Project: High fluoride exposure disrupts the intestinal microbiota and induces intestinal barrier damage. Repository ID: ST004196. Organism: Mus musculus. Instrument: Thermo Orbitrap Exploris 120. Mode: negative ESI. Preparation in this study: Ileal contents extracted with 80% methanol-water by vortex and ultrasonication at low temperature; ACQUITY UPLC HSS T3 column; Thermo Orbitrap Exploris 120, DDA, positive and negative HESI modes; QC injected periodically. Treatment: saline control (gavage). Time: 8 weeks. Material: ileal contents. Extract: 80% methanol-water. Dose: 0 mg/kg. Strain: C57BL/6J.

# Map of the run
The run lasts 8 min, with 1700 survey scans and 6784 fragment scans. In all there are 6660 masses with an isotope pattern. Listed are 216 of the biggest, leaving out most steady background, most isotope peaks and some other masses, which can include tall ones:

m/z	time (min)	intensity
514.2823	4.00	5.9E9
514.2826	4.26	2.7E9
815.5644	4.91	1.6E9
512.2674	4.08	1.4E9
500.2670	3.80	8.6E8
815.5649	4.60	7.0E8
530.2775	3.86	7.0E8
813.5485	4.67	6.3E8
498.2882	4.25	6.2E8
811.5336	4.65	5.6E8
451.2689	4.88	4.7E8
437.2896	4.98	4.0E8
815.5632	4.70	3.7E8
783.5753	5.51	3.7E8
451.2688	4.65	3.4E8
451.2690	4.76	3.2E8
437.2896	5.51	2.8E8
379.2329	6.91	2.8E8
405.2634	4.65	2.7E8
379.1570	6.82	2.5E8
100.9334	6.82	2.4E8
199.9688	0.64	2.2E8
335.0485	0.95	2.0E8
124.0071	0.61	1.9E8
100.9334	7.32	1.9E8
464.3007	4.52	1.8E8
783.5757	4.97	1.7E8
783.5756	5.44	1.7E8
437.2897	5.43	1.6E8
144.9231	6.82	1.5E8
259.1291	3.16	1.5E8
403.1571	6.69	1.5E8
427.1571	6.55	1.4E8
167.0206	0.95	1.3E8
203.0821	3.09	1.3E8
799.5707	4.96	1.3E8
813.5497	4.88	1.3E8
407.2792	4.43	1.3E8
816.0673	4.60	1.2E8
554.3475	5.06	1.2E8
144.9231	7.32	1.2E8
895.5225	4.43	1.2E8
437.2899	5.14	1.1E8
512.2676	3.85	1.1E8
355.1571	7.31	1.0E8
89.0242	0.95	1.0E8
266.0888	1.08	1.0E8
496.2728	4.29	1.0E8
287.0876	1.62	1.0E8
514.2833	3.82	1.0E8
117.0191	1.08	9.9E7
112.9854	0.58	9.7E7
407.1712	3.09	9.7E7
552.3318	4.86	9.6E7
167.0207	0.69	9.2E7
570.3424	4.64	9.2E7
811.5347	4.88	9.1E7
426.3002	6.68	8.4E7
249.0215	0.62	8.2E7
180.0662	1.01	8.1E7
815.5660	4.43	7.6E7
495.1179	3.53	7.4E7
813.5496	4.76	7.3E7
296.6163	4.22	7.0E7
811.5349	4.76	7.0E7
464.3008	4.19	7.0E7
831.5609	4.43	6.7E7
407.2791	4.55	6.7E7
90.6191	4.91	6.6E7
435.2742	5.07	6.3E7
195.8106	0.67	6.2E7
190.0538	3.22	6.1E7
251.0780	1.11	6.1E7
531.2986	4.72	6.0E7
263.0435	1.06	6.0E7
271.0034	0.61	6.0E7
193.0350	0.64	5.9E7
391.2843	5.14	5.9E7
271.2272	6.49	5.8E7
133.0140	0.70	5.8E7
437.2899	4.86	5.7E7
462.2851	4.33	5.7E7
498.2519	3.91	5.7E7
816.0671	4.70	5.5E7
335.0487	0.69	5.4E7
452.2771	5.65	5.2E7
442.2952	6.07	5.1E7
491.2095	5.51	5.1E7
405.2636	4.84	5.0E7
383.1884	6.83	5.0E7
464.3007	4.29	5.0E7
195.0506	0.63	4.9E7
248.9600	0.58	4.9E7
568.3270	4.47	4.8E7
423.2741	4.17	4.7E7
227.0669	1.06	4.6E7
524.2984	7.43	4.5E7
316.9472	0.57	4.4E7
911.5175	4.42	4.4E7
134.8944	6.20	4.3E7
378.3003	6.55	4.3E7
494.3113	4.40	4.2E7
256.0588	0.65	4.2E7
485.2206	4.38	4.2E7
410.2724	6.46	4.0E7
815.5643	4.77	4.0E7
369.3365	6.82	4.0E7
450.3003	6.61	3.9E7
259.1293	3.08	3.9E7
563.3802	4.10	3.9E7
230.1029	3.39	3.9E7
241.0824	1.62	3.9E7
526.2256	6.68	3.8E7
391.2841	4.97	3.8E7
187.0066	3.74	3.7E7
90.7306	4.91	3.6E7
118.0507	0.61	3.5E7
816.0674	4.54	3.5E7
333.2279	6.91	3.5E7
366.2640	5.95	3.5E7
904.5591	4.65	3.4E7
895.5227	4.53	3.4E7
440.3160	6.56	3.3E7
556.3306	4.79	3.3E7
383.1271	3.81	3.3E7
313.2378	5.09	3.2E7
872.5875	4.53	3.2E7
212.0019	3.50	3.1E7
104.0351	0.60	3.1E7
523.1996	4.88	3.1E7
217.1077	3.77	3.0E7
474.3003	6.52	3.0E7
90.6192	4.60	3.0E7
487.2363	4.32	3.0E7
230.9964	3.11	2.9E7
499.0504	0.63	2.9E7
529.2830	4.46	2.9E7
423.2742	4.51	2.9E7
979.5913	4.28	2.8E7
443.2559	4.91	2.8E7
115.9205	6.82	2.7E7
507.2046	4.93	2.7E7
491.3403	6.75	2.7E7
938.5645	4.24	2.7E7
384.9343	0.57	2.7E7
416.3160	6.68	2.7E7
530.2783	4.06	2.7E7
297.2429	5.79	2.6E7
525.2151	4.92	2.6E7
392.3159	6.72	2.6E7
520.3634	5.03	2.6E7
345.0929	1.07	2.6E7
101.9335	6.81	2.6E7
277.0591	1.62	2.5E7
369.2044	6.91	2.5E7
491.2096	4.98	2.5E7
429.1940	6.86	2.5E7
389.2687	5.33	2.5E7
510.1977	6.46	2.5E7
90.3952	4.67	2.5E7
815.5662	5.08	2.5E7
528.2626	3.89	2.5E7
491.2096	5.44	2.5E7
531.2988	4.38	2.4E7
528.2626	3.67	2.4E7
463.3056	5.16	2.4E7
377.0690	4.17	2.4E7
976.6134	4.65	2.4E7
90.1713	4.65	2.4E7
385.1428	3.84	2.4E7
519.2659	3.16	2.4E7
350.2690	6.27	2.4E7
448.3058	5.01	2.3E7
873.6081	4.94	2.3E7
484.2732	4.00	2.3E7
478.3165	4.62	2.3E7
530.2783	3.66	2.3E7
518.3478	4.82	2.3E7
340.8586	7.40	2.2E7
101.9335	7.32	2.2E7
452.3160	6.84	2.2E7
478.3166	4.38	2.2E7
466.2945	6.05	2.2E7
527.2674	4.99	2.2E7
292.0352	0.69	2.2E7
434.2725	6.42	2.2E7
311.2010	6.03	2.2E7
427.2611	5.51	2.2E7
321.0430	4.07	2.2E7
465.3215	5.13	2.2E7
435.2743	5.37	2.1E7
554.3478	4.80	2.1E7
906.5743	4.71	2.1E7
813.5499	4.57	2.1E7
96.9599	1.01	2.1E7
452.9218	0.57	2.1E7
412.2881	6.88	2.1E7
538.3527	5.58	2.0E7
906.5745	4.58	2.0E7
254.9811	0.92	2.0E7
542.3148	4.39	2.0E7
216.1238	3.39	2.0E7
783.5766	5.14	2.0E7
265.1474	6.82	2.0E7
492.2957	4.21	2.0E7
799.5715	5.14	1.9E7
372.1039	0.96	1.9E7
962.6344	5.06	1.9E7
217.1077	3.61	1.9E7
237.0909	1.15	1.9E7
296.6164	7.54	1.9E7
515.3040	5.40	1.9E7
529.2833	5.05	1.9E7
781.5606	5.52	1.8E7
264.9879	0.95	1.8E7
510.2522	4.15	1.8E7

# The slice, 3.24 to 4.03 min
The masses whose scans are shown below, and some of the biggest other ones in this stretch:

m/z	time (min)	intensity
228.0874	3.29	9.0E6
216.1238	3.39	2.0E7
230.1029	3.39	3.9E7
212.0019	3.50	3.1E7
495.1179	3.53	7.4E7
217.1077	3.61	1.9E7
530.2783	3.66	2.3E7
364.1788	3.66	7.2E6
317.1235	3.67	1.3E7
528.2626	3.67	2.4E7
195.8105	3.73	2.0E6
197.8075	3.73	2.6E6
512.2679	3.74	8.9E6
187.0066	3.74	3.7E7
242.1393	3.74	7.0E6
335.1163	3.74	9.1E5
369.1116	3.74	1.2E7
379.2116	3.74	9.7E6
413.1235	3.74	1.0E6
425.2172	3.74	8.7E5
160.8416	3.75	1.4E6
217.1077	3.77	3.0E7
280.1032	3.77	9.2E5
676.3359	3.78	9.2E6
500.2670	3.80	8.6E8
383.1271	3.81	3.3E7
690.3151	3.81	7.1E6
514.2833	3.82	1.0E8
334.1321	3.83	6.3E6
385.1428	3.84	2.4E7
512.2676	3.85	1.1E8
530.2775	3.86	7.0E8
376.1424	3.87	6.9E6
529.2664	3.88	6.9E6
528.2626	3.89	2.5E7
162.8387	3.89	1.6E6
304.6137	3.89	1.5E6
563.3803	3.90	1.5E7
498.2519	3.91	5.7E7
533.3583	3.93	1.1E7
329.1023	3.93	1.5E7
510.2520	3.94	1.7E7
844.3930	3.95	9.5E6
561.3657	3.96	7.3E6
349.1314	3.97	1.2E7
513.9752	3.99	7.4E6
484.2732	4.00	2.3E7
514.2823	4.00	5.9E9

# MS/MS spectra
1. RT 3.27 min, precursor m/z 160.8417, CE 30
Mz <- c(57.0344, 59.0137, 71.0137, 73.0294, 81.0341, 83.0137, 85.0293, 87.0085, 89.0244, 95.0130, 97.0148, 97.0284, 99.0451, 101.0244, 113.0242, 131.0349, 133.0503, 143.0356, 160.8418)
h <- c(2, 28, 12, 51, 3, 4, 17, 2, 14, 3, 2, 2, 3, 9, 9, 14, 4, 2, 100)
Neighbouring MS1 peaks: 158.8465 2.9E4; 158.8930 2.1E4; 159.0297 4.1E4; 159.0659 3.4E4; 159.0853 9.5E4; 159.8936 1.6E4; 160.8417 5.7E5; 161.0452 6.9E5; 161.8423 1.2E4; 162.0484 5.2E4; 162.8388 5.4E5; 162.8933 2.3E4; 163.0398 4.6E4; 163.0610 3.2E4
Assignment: Unknown. The spectrum may be mixed.

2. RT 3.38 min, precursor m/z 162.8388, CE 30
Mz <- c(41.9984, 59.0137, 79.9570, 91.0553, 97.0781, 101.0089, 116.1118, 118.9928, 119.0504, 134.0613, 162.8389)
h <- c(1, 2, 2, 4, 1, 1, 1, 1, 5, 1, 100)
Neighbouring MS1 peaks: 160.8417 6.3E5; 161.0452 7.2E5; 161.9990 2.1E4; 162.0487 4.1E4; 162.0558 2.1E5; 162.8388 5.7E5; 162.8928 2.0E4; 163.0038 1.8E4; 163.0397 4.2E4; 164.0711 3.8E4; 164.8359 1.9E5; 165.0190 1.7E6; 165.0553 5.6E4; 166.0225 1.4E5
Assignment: Unassigned.

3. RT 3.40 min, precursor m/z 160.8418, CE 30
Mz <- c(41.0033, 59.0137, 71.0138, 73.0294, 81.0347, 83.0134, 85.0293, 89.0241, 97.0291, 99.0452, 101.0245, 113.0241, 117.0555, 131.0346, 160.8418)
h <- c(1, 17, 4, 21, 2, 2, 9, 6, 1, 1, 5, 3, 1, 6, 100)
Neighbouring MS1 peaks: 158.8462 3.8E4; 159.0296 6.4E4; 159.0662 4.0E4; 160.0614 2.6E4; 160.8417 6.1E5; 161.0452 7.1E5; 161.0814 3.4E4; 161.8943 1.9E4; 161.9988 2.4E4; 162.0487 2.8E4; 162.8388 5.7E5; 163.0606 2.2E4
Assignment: Unknown. The spectrum may be mixed.

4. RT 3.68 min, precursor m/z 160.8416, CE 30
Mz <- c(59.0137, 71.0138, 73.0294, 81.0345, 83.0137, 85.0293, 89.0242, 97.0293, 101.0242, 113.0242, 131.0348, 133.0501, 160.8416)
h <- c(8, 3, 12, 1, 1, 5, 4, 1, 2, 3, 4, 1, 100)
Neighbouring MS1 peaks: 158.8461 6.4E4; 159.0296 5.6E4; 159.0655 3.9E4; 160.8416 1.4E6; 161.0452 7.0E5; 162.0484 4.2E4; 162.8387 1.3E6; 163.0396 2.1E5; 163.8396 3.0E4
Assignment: No confident match or formula.

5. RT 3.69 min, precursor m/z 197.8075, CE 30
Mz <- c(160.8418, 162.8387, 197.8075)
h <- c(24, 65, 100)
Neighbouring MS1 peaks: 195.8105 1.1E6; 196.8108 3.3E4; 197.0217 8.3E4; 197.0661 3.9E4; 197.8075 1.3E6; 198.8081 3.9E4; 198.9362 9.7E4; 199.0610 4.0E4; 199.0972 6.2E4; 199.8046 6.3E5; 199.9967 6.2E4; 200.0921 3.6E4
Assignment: Reads as inorganic or metal-containing ion. A better scan would help confirm this. Confidence 0.78.

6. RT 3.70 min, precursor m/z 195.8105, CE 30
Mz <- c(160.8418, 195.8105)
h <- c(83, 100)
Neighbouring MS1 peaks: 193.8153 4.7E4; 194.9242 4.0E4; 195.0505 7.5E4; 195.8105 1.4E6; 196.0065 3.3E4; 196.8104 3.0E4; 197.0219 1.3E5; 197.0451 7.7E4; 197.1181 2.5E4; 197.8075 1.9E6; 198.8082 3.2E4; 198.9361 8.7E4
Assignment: Reads as inorganic or metal-containing ion. Confidence 0.80.

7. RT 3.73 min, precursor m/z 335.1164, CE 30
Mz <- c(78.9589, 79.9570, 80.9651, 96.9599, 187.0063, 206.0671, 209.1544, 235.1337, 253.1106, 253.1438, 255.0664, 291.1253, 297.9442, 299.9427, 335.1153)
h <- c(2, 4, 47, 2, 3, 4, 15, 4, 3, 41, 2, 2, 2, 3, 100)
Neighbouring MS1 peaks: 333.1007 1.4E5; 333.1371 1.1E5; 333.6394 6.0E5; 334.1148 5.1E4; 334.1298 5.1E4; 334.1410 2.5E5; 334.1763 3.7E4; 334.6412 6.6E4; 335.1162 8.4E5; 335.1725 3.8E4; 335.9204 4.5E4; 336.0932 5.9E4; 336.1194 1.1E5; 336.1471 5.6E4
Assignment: Tentative formulas, best first: C14H23O7S- 0.81. The first would be C14H24O7S as [M-H]-.

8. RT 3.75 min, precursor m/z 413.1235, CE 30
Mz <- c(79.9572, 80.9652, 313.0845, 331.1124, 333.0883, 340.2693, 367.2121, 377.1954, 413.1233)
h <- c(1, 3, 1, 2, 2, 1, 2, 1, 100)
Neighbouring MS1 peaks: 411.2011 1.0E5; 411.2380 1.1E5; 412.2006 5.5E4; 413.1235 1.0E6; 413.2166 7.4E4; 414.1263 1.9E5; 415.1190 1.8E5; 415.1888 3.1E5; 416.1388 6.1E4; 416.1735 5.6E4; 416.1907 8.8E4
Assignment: Probably not a sample metabolite as such: magnesium adduct ion, MgC16H25N2O7S-. Confidence 0.51.

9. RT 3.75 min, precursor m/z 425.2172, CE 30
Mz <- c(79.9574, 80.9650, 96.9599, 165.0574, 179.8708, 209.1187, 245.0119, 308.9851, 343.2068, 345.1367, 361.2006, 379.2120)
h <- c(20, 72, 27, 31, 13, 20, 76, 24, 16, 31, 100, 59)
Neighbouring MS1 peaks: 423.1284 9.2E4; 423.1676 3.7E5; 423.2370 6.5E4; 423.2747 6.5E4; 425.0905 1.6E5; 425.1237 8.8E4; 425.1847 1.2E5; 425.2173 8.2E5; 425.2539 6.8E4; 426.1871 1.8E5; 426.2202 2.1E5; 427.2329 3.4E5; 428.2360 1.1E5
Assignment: Mass differences fit CH2O2 to 379.2120, CH2O2 + H2O to 361.2006. The ion is C22H33O8-.

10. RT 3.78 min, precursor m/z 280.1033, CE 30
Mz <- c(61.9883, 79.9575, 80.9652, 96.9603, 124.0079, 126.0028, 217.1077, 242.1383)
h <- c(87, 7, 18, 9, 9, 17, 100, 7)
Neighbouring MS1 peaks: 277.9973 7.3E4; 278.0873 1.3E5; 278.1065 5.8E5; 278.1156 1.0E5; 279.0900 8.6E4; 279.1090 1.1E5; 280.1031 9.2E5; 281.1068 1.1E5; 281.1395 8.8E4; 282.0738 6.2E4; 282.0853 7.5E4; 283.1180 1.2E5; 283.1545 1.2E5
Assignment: Ion formula probably C11H20NO5S-. The selected precursor is its M+2 isotope peak. Confidence 0.83.

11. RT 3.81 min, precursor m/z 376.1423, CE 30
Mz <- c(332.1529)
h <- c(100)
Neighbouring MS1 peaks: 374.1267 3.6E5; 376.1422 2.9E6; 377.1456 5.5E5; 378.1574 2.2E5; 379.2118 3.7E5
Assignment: Mass differences fit CO2 to 332.1529. Ion formula probably C16H26NO7S-. A better scan would help confirm this. Confidence 0.81.

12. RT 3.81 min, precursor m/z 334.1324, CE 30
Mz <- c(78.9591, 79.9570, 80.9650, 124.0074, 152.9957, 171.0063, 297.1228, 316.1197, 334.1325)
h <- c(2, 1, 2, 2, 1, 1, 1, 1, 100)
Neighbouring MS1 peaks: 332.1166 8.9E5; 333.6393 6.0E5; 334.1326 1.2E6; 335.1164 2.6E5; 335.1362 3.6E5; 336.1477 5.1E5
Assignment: Ion formula probably C14H24NO6S-. A better scan would help confirm this.

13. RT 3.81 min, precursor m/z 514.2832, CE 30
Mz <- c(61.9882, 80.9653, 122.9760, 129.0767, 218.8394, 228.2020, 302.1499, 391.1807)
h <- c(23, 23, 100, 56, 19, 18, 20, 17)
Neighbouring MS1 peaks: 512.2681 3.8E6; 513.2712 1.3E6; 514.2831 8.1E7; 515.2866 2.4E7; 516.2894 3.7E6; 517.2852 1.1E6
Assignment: Ion formula probably C26H44NO7S-. Confidence 0.51.

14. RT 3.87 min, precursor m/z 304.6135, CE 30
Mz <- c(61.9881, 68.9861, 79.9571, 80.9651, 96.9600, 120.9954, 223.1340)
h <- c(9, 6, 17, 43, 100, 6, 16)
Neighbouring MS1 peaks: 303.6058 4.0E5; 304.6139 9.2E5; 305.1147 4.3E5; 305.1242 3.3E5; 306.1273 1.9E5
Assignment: Reads as inorganic or metal-containing ion. Confidence 0.65.

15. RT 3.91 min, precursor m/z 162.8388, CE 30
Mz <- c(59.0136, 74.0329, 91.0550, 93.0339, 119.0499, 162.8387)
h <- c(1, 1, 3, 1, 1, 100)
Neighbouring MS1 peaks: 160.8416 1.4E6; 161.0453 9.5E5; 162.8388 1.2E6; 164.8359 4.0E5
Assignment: Unassigned.

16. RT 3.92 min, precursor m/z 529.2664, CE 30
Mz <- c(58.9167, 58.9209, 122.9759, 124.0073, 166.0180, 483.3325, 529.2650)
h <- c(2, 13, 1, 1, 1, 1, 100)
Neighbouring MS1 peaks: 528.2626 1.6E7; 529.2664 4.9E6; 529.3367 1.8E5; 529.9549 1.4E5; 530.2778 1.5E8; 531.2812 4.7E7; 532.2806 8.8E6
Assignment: Ion formula probably C26H42NO8S-. The selected precursor is its M+1 isotope peak.

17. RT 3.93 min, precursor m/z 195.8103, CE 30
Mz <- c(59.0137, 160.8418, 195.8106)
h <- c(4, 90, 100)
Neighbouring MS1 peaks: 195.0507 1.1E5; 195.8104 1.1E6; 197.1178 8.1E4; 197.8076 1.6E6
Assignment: Reads as inorganic or metal-containing ion. A better scan would help confirm this. Confidence 0.77.

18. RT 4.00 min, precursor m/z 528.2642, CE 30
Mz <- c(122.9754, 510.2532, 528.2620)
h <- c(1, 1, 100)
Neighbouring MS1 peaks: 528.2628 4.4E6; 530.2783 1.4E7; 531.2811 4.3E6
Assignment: Mass differences fit H2O to 510.2532. Ion formula probably C26H42NO8S-. A better scan would help confirm this. Confidence 0.82.
Ranked candidates for C26H43NO8S [M-H]-:
CC(C=CC(=O)NCCS(=O)(=O)O)C1CCC2C3C(O)C(O)C4CC(O)CCC4(C)C3CC(O)C12C 0.19
CC(CCC(=O)NCCS(=O)(=O)O)C1CCC2C3C(O)C(O)C4CC(=O)CCC4(C)C3CC(O)C12C 0.03
other 0.78

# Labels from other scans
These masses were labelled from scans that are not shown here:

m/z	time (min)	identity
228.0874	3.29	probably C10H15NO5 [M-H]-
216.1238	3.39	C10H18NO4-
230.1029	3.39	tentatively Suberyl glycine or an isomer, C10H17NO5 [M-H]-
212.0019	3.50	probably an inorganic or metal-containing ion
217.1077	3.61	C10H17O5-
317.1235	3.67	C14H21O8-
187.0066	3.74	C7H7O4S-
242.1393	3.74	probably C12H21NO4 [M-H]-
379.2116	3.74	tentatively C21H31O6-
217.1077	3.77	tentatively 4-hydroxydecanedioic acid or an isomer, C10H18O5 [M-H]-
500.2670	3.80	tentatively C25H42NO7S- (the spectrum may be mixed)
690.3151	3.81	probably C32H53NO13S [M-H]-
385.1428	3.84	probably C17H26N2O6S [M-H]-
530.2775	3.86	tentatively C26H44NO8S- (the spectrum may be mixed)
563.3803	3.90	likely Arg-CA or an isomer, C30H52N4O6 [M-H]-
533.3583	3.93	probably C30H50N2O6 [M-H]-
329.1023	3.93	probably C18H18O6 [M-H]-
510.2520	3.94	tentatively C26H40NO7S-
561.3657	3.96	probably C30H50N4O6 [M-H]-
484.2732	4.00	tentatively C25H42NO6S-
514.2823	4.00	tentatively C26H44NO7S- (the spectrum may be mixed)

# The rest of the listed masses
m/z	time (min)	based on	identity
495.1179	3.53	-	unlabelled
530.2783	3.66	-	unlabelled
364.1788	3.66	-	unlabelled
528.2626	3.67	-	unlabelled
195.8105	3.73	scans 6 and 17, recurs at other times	probably an inorganic or metal-containing ion (perhaps background, or a peak's tail)
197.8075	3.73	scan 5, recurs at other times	probably an inorganic or metal-containing ion (perhaps background, or a peak's tail)
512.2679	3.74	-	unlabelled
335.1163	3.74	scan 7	unlabelled
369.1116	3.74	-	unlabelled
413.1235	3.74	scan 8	probably a magnesium adduct ion
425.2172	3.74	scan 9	probably C22H33O8-
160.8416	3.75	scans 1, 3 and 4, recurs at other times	unlabelled (perhaps background, or a peak's tail)
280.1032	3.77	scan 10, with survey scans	probably an isotope peak of 278.1063
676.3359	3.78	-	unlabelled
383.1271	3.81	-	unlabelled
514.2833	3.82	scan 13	tentatively C26H44NO7S-
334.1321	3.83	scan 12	tentatively C14H24NO6S-
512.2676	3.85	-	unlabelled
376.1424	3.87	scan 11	tentatively C16H26NO7S-
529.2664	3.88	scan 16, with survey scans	probably an isotope peak of 528.2626
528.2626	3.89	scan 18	tentatively C26H42NO8S-
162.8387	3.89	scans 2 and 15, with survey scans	probably an isotope peak of 160.8416
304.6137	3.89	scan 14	probably an inorganic or metal-containing ion
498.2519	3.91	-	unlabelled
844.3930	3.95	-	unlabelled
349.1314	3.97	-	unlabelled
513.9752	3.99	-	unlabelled